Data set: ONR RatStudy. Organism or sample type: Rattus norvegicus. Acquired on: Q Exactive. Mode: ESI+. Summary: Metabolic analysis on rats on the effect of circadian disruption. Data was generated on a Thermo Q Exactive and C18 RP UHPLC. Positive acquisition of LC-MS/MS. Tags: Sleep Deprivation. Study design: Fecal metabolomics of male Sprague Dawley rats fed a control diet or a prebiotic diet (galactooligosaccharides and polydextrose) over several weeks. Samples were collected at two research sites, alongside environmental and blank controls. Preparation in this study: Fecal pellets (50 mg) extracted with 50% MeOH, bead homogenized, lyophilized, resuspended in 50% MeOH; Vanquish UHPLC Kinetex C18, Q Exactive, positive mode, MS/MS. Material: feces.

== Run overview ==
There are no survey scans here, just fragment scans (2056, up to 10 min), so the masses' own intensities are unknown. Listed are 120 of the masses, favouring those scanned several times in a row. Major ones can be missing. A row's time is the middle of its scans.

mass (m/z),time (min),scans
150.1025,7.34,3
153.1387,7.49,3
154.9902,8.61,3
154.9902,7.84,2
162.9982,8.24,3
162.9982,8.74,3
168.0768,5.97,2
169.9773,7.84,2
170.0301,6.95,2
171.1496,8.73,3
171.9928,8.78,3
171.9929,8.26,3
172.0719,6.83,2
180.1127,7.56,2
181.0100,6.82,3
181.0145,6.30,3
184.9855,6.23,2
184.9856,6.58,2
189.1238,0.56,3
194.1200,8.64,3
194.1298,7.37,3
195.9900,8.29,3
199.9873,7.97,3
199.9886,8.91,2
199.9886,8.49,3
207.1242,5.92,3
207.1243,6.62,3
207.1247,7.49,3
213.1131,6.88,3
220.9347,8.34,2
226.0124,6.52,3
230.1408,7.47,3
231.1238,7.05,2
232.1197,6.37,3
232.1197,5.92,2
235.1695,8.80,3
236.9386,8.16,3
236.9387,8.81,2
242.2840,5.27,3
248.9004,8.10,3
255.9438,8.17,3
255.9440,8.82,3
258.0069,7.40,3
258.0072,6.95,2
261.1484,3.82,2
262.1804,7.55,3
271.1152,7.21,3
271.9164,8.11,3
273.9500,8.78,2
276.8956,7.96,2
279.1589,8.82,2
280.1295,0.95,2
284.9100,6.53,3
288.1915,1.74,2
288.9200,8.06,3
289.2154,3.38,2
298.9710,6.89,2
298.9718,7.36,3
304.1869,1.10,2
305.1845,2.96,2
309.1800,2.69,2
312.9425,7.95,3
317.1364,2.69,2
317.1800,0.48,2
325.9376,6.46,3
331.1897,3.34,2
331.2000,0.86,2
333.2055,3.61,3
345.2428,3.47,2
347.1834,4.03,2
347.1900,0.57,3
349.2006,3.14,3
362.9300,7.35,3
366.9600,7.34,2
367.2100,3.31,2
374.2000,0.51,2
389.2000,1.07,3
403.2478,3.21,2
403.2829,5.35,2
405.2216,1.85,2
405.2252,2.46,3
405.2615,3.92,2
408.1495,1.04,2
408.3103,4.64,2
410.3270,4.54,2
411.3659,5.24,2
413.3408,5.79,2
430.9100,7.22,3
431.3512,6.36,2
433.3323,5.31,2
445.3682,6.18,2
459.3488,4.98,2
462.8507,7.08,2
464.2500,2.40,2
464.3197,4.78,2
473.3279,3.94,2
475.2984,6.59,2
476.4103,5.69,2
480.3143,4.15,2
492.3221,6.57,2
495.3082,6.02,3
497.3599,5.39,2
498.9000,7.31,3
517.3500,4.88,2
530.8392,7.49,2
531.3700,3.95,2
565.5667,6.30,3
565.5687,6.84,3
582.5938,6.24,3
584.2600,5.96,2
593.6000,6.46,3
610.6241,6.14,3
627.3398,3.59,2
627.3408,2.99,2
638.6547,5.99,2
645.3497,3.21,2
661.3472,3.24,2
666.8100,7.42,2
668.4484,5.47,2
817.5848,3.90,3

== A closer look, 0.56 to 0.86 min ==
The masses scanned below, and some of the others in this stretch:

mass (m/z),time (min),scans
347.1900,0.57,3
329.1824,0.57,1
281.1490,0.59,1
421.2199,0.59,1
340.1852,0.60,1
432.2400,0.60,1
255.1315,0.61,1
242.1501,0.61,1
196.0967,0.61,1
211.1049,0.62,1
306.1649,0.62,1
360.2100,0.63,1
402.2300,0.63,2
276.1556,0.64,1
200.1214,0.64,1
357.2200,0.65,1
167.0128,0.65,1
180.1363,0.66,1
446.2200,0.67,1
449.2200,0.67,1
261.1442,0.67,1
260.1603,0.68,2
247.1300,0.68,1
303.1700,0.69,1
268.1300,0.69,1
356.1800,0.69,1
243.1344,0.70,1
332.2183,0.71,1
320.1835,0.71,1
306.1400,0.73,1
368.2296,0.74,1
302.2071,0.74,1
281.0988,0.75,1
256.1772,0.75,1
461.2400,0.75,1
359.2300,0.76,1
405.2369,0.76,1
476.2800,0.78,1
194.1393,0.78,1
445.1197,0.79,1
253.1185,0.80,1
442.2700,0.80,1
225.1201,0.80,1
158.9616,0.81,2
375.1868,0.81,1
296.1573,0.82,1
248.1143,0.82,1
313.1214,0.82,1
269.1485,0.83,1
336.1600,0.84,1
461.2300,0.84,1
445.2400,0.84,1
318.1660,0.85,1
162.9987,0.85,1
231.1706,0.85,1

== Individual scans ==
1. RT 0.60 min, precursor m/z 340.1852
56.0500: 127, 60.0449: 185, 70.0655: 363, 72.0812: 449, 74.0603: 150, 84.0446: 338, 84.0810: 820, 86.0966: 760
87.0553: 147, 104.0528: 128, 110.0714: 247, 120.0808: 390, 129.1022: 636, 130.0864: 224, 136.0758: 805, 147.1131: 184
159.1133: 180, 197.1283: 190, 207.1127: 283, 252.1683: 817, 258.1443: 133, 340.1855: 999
Best ion formula, uncertain: C14H27N3NaO5+. Another ion of the same compound would help confirm this. Estimated probability 0.73.
Peak assignments:
- 56.0500: C3H6N+
- 60.0449: C2H6NO+
- 70.0655: C4H8N+
- 72.0812: C4H10N+
- 74.0603: C3H8NO+
- 84.0446: C4H6NO+
- 84.0810: C5H10N+
- 86.0966: C5H12N+
- 87.0553: C3H7N2O+
- 110.0714: C5H8N3+
- 120.0808: C8H10N+
- 129.1022: C6H13N2O+
- 130.0864: C6H12NO2+
- 136.0758: C8H10NO+
- 147.1131: C6H15N2O2+ (C8H12NNaO3 lost)
- 159.1133: C7H15N2O2+ (C7H12NNaO3 lost)
- 197.1283: C10H17N2O2+ (C4H10NNaO3 lost)
- 207.1127: C11H15N2O2+
- 252.1683: C11H23N3NaO2+ (C3H4O3 lost)
- 258.1443: C11H20N3O4+ (C3H7NaO lost)
- 340.1855: C14H27N3NaO5+ (precursor)

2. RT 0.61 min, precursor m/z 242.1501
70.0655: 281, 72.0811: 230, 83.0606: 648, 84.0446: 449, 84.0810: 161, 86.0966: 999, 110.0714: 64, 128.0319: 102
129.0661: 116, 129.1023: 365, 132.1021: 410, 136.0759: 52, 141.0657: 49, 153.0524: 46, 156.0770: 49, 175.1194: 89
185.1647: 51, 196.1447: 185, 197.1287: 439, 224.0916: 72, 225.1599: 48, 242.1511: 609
Ion formula C11H20N3O3+; adduct and structure open. Estimated probability 0.99. Likely class: Carboxylic acids and derivatives.
Peak assignments:
- 70.0655: C4H8N+ (C7H12N2O3 lost)
- 72.0811: C4H10N+ (C7H10N2O3 lost)
- 83.0606: C4H7N2+ (C7H13NO3 lost)
- 84.0446: C4H6NO+ (C7H14N2O2 lost)
- 84.0810: C5H10N+ (C6H10N2O3 lost)
- 86.0966: C5H12N+ (C6H8N2O3 lost)
- 110.0714: C5H8N3+ (C6H12O3 lost)
- 129.0661: C5H9N2O2+ (C6H11NO lost)
- 129.1023: C6H13N2O+ (C5H7NO2 lost)
- 132.1021: C6H14NO2+ (C5H6N2O lost)
- 136.0759: C8H10NO+ (C3H10N2O2 lost)
- 141.0657: C6H9N2O2+ (C5H11NO lost)
- 156.0770: C6H10N3O2+ (C5H10O lost)
- 196.1447: C10H18N3O+ (CH2O2 lost)
- 197.1287: C10H17N2O2+ (CH3NO lost)
- 242.1511: C11H20N3O3+ (precursor)

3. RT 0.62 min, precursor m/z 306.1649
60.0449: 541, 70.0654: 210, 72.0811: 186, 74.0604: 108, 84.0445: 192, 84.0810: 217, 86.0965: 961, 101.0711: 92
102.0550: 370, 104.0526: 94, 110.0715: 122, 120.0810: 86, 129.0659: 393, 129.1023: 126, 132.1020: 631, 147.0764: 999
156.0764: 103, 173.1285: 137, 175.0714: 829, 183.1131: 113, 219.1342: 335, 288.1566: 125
Likely formula C12H23N3O6 ([M+H]+, ion C12H24N3O6+). Estimated probability 0.97. Likely class: Polypeptides.
Structure candidates for C12H23N3O6 [M+H]+, most likely first:
- Ser-Ser-Leu, CC(C)CC(NC(=O)C(CO)NC(=O)C(N)CO)C(=O)O 49%
- Ser-Ser-Ile, CCC(C)C(NC(=O)C(CO)NC(=O)C(N)CO)C(=O)O 10%
- not listed 41%
Peak assignments:
- 60.0449: C2H6NO+
- 70.0654: C4H8N+
- 72.0811: C4H10N+
- 74.0604: C3H8NO+
- 84.0445: C4H6NO+
- 84.0810: C5H10N+
- 86.0965: C5H12N+
- 101.0711: C4H9N2O+
- 102.0550: C4H8NO2+
- 110.0715: C5H8N3+ (C7H16O6 lost)
- 120.0810: C8H10N+
- 129.0659: C5H9N2O2+ (C7H15NO4 lost)
- 129.1023: C6H13N2O+ (C6H11NO5 lost)
- 132.1020: C6H14NO2+ (C6H10N2O4 lost)
- 147.0764: C5H11N2O3+ (C7H13NO3 lost)
- 156.0764: C6H10N3O2+ (C6H14O4 lost)
- 173.1285: C8H17N2O2+ (C4H7NO4 lost)
- 175.0714: C6H11N2O4+ (C6H13NO2 lost)
- 183.1131: C9H15N2O2+ (C3H9NO4 lost)
- 219.1342: C9H19N2O4+ (C3H5NO2 lost)
- 288.1566: C12H22N3O5+ (H2O lost)

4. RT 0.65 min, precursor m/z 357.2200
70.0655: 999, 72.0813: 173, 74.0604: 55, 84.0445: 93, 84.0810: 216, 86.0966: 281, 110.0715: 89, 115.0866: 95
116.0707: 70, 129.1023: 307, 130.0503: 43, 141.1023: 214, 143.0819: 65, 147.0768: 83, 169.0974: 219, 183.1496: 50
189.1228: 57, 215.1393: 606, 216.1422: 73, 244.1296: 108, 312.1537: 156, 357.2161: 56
Fragments with one fitting formula: 116.0707 C5H10NO2+, 115.0866 C5H11N2O+, 86.0966 C5H12N+, 84.0810 C5H10N+, 84.0445 C4H6NO+, 74.0604 C3H8NO+, 72.0813 C4H10N+, 70.0655 C4H8N+. Candidate ion formulas, none certain: C18H33N2O3S+, score 0.19.

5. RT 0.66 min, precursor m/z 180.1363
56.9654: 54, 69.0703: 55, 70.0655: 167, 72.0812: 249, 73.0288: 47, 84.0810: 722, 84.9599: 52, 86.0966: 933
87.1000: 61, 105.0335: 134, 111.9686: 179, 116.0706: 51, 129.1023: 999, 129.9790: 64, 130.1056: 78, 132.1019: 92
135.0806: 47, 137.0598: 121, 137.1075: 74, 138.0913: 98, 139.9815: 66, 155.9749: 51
Best ion formula, uncertain: C11H18NO+. Estimated probability 0.85.
Peak assignments:
- 69.0703: C5H9+ (C6H9NO lost)
- 70.0655: C4H8N+ (C7H10O lost)
- 72.0812: C4H10N+ (C7H8O lost)
- 84.0810: C5H10N+ (C6H8O lost)
- 86.0966: C5H12N+ (C6H6O lost)
- 135.0806: C9H11O+ (C2H7N lost)
- 138.0913: C8H12NO+ (C3H6 lost)

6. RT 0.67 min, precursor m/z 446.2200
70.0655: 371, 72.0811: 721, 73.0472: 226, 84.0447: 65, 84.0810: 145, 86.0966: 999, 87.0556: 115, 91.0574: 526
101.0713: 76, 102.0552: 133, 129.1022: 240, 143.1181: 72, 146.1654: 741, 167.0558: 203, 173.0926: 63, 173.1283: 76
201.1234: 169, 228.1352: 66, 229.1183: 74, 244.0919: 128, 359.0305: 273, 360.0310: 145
Fragments with one fitting formula: 146.1654 C7H20N3+, 102.0552 C4H8NO2+, 101.0713 C4H9N2O+, 87.0556 C3H7N2O+, 86.0966 C5H12N+, 84.0810 C5H10N+, 84.0447 C4H6NO+, 72.0811 C4H10N+, 70.0655 C4H8N+.

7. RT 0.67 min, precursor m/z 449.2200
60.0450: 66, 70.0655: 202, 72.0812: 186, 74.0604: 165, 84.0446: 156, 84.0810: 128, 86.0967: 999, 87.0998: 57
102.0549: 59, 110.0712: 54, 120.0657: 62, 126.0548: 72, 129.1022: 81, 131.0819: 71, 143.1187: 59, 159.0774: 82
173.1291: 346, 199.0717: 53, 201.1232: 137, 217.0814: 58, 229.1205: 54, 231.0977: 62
Fragments with one fitting formula: 143.1187 C7H15N2O+, 120.0657 C4H10NO3+, 110.0712 C5H8N3+, 102.0549 C4H8NO2+, 86.0967 C5H12N+, 84.0810 C5H10N+, 84.0446 C4H6NO+, 74.0604 C3H8NO+, 72.0812 C4H10N+, 70.0655 C4H8N+, 60.0450 C2H6NO+.

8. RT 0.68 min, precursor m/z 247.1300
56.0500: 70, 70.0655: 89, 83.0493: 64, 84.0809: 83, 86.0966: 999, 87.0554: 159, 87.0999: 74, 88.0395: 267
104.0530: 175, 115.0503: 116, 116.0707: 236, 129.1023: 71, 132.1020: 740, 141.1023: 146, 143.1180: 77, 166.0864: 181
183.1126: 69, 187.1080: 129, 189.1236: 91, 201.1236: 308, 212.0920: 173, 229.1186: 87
Likely formula C10H18N2O5 ([M+H]+, ion C10H19N2O5+). Estimated probability 0.96. Likely class: Carboxylic acids and derivatives.
Peak assignments:
- 56.0500: C3H6N+ (C7H13NO5 lost)
- 70.0655: C4H8N+ (C6H11NO5 lost)
- 83.0493: C5H7O+ (C5H12N2O4 lost)
- 84.0809: C5H10N+ (C5H9NO5 lost)
- 86.0966: C5H12N+ (C5H7NO5 lost)
- 87.0554: C3H7N2O+ (C7H12O4 lost)
- 88.0395: C3H6NO2+ (C7H13NO3 lost)
- 115.0503: C4H7N2O2+ (C6H12O3 lost)
- 116.0707: C5H10NO2+ (C5H9NO3 lost)
- 129.1023: C6H13N2O+ (C4H6O4 lost)
- 132.1020: C6H14NO2+ (C4H5NO3 lost)
- 141.1023: C7H13N2O+ (C3H6O4 lost)
- 143.1180: C7H15N2O+ (C3H4O4 lost)
- 166.0864: C9H12NO2+
- 183.1126: C9H15N2O2+ (CH2O2 + H2O lost)
- 187.1080: C8H15N2O3+ (C2H4O2 lost)
- 189.1236: C8H17N2O3+ (C2H2O2 lost)
- 201.1236: C9H17N2O3+ (CH2O2 lost)
- 212.0920: C10H14NO4+ (H2O + NH3 lost)
- 229.1186: C10H17N2O4+ (H2O lost)

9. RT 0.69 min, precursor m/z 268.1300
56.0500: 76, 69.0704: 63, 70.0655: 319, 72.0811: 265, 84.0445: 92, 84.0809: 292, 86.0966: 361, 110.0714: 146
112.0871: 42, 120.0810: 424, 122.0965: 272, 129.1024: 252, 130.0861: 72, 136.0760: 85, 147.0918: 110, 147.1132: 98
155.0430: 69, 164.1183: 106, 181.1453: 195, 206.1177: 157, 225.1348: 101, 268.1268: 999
Fragments with one fitting formula: 147.0918 C9H11N2+, 136.0760 C8H10NO+, 122.0965 C8H12N+, 120.0810 C8H10N+, 86.0966 C5H12N+, 84.0809 C5H10N+, 84.0445 C4H6NO+, 72.0811 C4H10N+, 70.0655 C4H8N+, 69.0704 C5H9+, 56.0500 C3H6N+. Candidate ion formulas, none certain: C12H18N3O4+, score 0.10.

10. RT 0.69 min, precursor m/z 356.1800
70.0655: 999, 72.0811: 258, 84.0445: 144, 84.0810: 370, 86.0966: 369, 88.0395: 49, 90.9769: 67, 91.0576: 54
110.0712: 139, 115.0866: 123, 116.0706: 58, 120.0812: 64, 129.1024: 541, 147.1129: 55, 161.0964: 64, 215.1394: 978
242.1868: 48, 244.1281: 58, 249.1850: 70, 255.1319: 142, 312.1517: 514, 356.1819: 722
Fragments with one fitting formula: 147.1129 C6H15N2O2+, 120.0812 C8H10N+, 116.0706 C5H10NO2+, 115.0866 C5H11N2O+, 110.0712 C5H8N3+, 86.0966 C5H12N+, 84.0810 C5H10N+, 84.0445 C4H6NO+, 72.0811 C4H10N+, 70.0655 C4H8N+.

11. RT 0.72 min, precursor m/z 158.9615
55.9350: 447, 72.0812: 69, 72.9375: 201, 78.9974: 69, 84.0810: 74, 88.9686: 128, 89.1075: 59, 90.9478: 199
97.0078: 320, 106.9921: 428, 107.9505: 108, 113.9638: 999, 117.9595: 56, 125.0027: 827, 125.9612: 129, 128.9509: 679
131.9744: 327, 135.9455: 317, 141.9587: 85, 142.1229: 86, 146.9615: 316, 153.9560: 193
Reads as salt cluster ion. Estimated probability 0.80.

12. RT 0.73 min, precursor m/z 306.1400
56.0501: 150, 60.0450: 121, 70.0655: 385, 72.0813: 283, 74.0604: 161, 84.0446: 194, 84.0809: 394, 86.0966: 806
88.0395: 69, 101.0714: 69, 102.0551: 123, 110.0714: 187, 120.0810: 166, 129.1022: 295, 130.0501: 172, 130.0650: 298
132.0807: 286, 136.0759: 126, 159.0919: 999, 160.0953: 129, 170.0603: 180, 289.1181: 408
Fragments with one fitting formula: 159.0919 C10H11N2+, 102.0551 C4H8NO2+, 101.0714 C4H9N2O+, 88.0395 C3H6NO2+, 86.0966 C5H12N+, 84.0809 C5H10N+, 84.0446 C4H6NO+, 74.0604 C3H8NO+, 72.0813 C4H10N+, 70.0655 C4H8N+, 60.0450 C2H6NO+, 56.0501 C3H6N+.

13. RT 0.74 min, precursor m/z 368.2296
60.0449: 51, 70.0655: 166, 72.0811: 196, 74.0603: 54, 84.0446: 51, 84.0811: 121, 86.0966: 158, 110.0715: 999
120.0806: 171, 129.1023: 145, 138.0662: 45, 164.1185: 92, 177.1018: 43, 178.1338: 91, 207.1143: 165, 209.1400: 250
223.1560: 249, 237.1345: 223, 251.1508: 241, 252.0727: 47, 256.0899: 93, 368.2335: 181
Likely formula C17H29N5O4 ([M+H]+, ion C17H30N5O4+). Estimated probability 0.95.
Structure candidates for C17H29N5O4 [M+H]+, most likely first:
- CC(C)CC(NC(=O)C(NC(=O)C(N)Cc1cnc[nH]1)C(C)C)C(=O)O 12%
- CCC(C)C(NC(=O)C(NC(=O)C(N)Cc1cnc[nH]1)C(C)C)C(=O)O 9%
- not listed 79%
Peak assignments:
- 60.0449: C2H6NO+
- 70.0655: C4H8N+
- 72.0811: C4H10N+
- 74.0603: C3H8NO+
- 84.0446: C4H6NO+
- 84.0811: C5H10N+
- 86.0966: C5H12N+
- 110.0715: C5H8N3+
- 120.0806: C8H10N+
- 129.1023: C6H13N2O+
- 138.0662: C6H8N3O+
- 164.1185: C9H14N3+
- 177.1018: C10H13N2O+ (C7H17N3O3 lost)
- 178.1338: C10H16N3+ (C7H14N2O4 lost)
- 209.1400: C10H17N4O+ (C7H13NO3 lost)
- 223.1560: C11H19N4O+ (C6H11NO3 lost)
- 237.1345: C11H17N4O2+ (C6H13NO2 lost)
- 251.1508: C12H19N4O2+ (C5H11NO2 lost)
- 368.2335: C17H30N5O4+ (precursor)

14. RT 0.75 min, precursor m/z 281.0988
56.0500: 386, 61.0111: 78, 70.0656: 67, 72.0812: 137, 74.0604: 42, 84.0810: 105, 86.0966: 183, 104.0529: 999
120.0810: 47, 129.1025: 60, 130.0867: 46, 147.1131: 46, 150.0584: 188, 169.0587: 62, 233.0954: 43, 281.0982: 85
Likely H-met-met-oh, CSCCC(N)C(=O)NC(CCSC)C(=O)O or a close isomer (C10H20N2O3S2, [M+H]+). Estimated probability 0.75. Likely class: Carboxylic acids and derivatives.
Peak assignments:
- 56.0500: C3H6N+
- 61.0111: C2H5S+
- 70.0656: C4H8N+
- 72.0812: C4H10N+
- 74.0604: C3H8NO+
- 84.0810: C5H10N+ (C5H11NO3S2 lost)
- 86.0966: C5H12N+ (C5H9NO3S2 lost)
- 104.0529: C4H10NS+ (C6H11NO3S lost)
- 120.0810: C8H10N+
- 129.1025: C6H13N2O+ (C4H8O2S2 lost)
- 130.0867: C6H12NO2+ (C4H9NOS2 lost)
- 147.1131: C6H15N2O2+ (C4H6OS2 lost)
- 150.0584: C5H12NO2S+ (C5H9NOS lost)
- 233.0954: C9H17N2O3S+ (CH4S lost)
- 281.0982: C10H21N2O3S2+ (precursor)

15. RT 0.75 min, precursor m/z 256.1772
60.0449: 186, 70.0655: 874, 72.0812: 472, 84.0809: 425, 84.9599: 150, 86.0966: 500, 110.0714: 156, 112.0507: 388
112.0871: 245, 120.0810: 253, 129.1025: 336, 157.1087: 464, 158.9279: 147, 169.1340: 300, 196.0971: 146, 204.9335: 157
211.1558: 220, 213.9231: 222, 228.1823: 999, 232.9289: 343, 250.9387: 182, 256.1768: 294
Precursor loses CO to 228.1823, CH3NO to 211.1558. Fragments with one fitting formula: 169.1340 C9H17N2O+, 129.1025 C6H13N2O+, 120.0810 C8H10N+, 86.0966 C5H12N+, 84.0809 C5H10N+, 72.0812 C4H10N+, 70.0655 C4H8N+. Candidate ion formulas, none certain: C11H22N5O2+, score 0.18.

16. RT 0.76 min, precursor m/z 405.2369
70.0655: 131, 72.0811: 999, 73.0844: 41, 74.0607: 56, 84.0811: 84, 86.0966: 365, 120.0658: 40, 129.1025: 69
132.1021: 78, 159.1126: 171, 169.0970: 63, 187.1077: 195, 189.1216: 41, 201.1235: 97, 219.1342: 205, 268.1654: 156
Likely formula C17H32N4O7 ([M+H]+, ion C17H33N4O7+). Estimated probability 0.95. Likely class: Polypeptides.
Structure candidates for C17H32N4O7 [M+H]+, most likely first:
- CC(C)C(N)C(=O)NC(CO)C(=O)NC(C(=O)NC(C(=O)O)C(C)O)C(C)C (in silico) 14%
- not listed 86%
Peak assignments:
- 70.0655: C4H8N+
- 72.0811: C4H10N+
- 74.0607: C3H8NO+
- 84.0811: C5H10N+
- 86.0966: C5H12N+
- 120.0658: C4H10NO3+
- 129.1025: C6H13N2O+
- 132.1021: C6H14NO2+
- 159.1126: C7H15N2O2+
- 169.0970: C8H13N2O2+
- 187.1077: C8H15N2O3+
- 201.1235: C9H17N2O3+
- 219.1342: C9H19N2O4+ (C8H14N2O3 lost)
- 268.1654: C13H22N3O3+ (C4H11NO4 lost)

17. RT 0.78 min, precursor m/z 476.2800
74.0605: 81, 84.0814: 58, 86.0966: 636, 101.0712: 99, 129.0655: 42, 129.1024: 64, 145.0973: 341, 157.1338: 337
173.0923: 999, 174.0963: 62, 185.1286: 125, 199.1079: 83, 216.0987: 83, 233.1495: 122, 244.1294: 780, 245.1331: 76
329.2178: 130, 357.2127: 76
Fragments with one fitting formula: 145.0973 C6H13N2O2+, 101.0712 C4H9N2O+, 86.0966 C5H12N+, 84.0814 C5H10N+, 74.0605 C3H8NO+.

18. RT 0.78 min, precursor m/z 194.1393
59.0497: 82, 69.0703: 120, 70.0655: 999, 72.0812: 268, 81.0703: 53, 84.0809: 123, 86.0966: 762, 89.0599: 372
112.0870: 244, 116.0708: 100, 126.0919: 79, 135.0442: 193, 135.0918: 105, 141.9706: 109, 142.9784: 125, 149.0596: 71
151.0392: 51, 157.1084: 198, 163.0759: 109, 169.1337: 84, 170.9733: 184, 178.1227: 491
Best ion formula, uncertain: C9H16N5+. A better scan would help confirm this. Estimated probability 0.79.
Peak assignments:
- 69.0703: C5H9+ (C4H7N5 lost)
- 70.0655: C4H8N+ (C5H8N4 lost)
- 72.0812: C4H10N+ (C5H6N4 lost)
- 81.0703: C6H9+ (C3H7N5 lost)
- 84.0809: C5H10N+ (C4H6N4 lost)
- 86.0966: C5H12N+ (C4H4N4 lost)
- 112.0870: C5H10N3+ (C4H6N2 lost)
- 135.0918: C8H11N2+ (CH5N3 lost)

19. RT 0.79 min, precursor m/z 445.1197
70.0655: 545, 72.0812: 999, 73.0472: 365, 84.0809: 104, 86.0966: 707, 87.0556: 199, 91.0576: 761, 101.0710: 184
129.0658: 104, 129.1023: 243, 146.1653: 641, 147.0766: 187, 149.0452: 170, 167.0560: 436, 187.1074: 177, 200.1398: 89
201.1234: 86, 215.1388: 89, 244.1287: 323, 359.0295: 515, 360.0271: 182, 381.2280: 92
Reads as metal adduct ion. Estimated probability 0.94.

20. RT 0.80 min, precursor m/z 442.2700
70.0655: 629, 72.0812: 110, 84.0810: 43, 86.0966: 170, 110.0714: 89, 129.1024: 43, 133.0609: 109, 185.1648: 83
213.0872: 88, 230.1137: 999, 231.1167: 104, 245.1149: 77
Best ion formula, uncertain: C25H36N3O4+. The call may need more than this one scan. Estimated probability 0.72.
Peak assignments:
- 70.0655: C4H8N+
- 72.0812: C4H10N+
- 84.0810: C5H10N+
- 86.0966: C5H12N+
- 110.0714: C5H8N3+
- 129.1024: C6H13N2O+
- 133.0609: C4H9N2O3+
- 185.1648: C10H21N2O+
- 213.0872: C9H13N2O4+
- 230.1137: C9H16N3O4+

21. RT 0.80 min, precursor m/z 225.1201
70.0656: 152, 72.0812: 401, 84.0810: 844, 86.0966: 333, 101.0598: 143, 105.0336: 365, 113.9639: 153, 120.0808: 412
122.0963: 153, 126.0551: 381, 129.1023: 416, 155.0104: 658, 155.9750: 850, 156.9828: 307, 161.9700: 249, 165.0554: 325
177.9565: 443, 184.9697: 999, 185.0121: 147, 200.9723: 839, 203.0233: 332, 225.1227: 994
Best ion formula, uncertain: C9H18N2NaO3+. Another ion of the same compound would help confirm this.

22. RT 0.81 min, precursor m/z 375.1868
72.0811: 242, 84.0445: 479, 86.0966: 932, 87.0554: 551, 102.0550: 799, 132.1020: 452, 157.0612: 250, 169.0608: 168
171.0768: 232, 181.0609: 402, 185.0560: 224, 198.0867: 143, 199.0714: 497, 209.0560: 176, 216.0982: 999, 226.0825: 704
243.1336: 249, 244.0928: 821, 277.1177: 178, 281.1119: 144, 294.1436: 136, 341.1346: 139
Tentatively Asn-Glu-Ile, CCC(C)C(NC(=O)C(CCC(=O)O)NC(=O)C(N)CC(N)=O)C(=O)O or a related isomer (C15H26N4O7, [M+H]+). Estimated probability 0.52. Likely class: Polypeptides.
Structure candidates for C15H26N4O7 [M+H]+, most likely first:
- Asn-Glu-Ile, CCC(C)C(NC(=O)C(CCC(=O)O)NC(=O)C(N)CC(N)=O)C(=O)O 34%
- Asn-Glu-Leu, CC(C)CC(NC(=O)C(CCC(=O)O)NC(=O)C(N)CC(N)=O)C(=O)O 3%
- not listed 63%
Peak assignments:
- 72.0811: C4H10N+
- 84.0445: C4H6NO+
- 86.0966: C5H12N+
- 87.0554: C3H7N2O+
- 102.0550: C4H8NO2+
- 132.1020: C6H14NO2+
- 157.0612: C6H9N2O3+
- 169.0608: C7H9N2O3+
- 171.0768: C7H11N2O3+
- 181.0609: C8H9N2O3+ (C7H18N2O4 lost)
- 185.0560: C7H9N2O4+ (C8H18N2O3 lost)
- 198.0867: C8H12N3O3+ (C7H15NO4 lost)
- 199.0714: C8H11N2O4+ (C7H16N2O3 lost)
- 216.0982: C8H14N3O4+ (C7H13NO3 lost)
- 226.0825: C9H12N3O4+ (C6H15NO3 lost)
- 243.1336: C11H19N2O4+ (C4H8N2O3 lost)
- 244.0928: C9H14N3O5+ (C6H13NO2 lost)
- 277.1177: C14H17N2O4+
- 281.1119: C13H17N2O5+
- 294.1436: C14H20N3O4+

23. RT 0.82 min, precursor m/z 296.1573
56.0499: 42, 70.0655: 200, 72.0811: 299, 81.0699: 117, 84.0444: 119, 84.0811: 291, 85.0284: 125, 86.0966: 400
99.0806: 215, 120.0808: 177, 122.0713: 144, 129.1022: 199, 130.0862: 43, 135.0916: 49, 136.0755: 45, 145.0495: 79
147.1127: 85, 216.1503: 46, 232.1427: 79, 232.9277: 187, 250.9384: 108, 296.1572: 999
Best ion formula, uncertain: C12H23N3NaO4+. Another ion of the same compound would help confirm this. Estimated probability 0.52.
Peak assignments:
- 56.0499: C3H6N+
- 70.0655: C4H8N+
- 72.0811: C4H10N+
- 81.0699: C6H9+
- 84.0444: C4H6NO+
- 84.0811: C5H10N+
- 85.0284: C4H5O2+
- 86.0966: C5H12N+
- 99.0806: C6H11O+ (C6H12N3NaO3 lost)
- 120.0808: C8H10N+
- 122.0713: C6H8N3+
- 129.1022: C6H13N2O+ (C6H10NNaO3 lost)
- 130.0862: C6H12NO2+ (C6H11N2NaO2 lost)
- 135.0916: C8H11N2+
- 136.0755: C8H10NO+
- 145.0495: C6H9O4+ (C6H14N3Na lost)
- 147.1127: C6H15N2O2+ (C6H8NNaO2 lost)
- 232.1427: C11H19N3NaO+ (CH2O2 + H2O lost)
- 296.1572: C12H23N3NaO4+ (precursor)

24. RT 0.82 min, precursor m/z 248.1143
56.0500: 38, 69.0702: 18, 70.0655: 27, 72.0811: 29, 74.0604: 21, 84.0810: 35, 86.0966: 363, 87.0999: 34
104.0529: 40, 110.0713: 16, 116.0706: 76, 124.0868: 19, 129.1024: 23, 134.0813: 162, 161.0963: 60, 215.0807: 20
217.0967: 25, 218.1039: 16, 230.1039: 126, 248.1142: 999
Likely formula C11H13N5O2 ([M+H]+, ion C11H14N5O2+).

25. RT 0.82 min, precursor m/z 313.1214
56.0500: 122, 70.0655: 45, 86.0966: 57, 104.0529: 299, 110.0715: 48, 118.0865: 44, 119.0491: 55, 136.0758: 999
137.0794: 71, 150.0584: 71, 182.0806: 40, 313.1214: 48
Likely Methionyl-tyrosine, CSCCC(N)C(=O)NC(Cc1ccc(O)cc1)C(=O)O or a close isomer (C14H20N2O4S, [M+H]+). Estimated probability 0.74. Likely class: Carboxylic acids and derivatives.
Peak assignments:
- 56.0500: C3H6N+
- 70.0655: C4H8N+
- 86.0966: C5H12N+
- 104.0529: C4H10NS+
- 118.0865: C5H12NO2+ (C9H9NO2S lost)
- 119.0491: C8H7O+ (C6H14N2O3S lost)
- 136.0758: C8H10NO+ (C6H11NO3S lost)
- 150.0584: C5H12NO2S+ (C9H9NO2 lost)
- 182.0806: C9H12NO3+ (C5H9NOS lost)
- 313.1214: C14H21N2O4S+ (precursor)

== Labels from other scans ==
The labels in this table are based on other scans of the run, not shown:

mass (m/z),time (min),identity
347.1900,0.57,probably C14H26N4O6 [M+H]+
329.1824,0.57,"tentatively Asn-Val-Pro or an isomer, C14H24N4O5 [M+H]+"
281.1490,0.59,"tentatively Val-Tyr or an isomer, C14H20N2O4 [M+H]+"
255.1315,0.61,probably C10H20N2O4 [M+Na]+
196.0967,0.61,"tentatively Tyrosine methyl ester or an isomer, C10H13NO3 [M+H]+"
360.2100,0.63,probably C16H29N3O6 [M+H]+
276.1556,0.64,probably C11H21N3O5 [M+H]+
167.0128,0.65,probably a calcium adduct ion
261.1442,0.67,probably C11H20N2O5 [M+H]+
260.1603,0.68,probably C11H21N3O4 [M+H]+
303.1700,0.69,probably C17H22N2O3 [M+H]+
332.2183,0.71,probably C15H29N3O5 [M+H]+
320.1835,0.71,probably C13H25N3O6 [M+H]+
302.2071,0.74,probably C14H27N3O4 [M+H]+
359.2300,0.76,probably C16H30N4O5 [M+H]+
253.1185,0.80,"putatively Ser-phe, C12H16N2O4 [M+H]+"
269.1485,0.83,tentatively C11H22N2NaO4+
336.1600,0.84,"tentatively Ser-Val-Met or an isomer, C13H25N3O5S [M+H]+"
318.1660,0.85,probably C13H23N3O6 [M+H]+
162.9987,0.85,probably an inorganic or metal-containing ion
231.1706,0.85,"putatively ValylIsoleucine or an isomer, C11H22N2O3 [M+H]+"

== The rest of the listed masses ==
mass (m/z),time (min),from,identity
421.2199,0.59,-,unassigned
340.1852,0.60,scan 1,tentatively C14H27N3NaO5+
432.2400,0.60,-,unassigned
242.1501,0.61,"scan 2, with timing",probably [M+H-H2O]+ of the molecule that gives 260.1603 (C11H21N3O4)
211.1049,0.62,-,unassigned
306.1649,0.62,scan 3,probably C12H23N3O6 [M+H]+
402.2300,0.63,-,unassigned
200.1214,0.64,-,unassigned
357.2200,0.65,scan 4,unassigned
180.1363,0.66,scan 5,tentatively C11H18NO+
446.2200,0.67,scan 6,unassigned
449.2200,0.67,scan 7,unassigned
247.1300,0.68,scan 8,probably C10H18N2O5 [M+H]+
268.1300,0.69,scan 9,unassigned
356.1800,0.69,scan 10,unassigned
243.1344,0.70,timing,probably [M+H-NH3]+ of the molecule that gives 260.1603 (C11H21N3O4)
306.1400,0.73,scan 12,unassigned
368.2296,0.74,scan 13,probably C17H29N5O4 [M+H]+
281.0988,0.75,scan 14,"likely H-met-met-oh or an isomer, C10H20N2O3S2 [M+H]+"
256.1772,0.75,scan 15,unassigned
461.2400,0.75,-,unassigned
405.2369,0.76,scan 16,probably C17H32N4O7 [M+H]+
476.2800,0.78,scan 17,unassigned
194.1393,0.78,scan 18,tentatively C9H16N5+
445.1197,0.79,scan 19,probably a metal adduct ion
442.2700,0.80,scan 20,tentatively C25H36N3O4+
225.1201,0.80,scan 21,tentatively C9H18N2NaO3+
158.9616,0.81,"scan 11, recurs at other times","probably a salt cluster ion (perhaps background, or a peak's tail)"
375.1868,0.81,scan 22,"tentatively Asn-Glu-Ile or an isomer, C15H26N4O7 [M+H]+"
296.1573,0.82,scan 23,tentatively C12H23N3NaO4+
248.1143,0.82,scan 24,probably C11H13N5O2 [M+H]+
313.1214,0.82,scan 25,"likely Methionyl-tyrosine or an isomer, C14H20N2O4S [M+H]+"
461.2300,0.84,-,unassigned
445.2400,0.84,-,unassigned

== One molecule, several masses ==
- At 0.68 min, 3 masses probably come from one molecule, C11H21N3O4: 260.1603 [M+H]+, 242.1501 [M+H-H2O]+ and 243.1344 [M+H-NH3]+.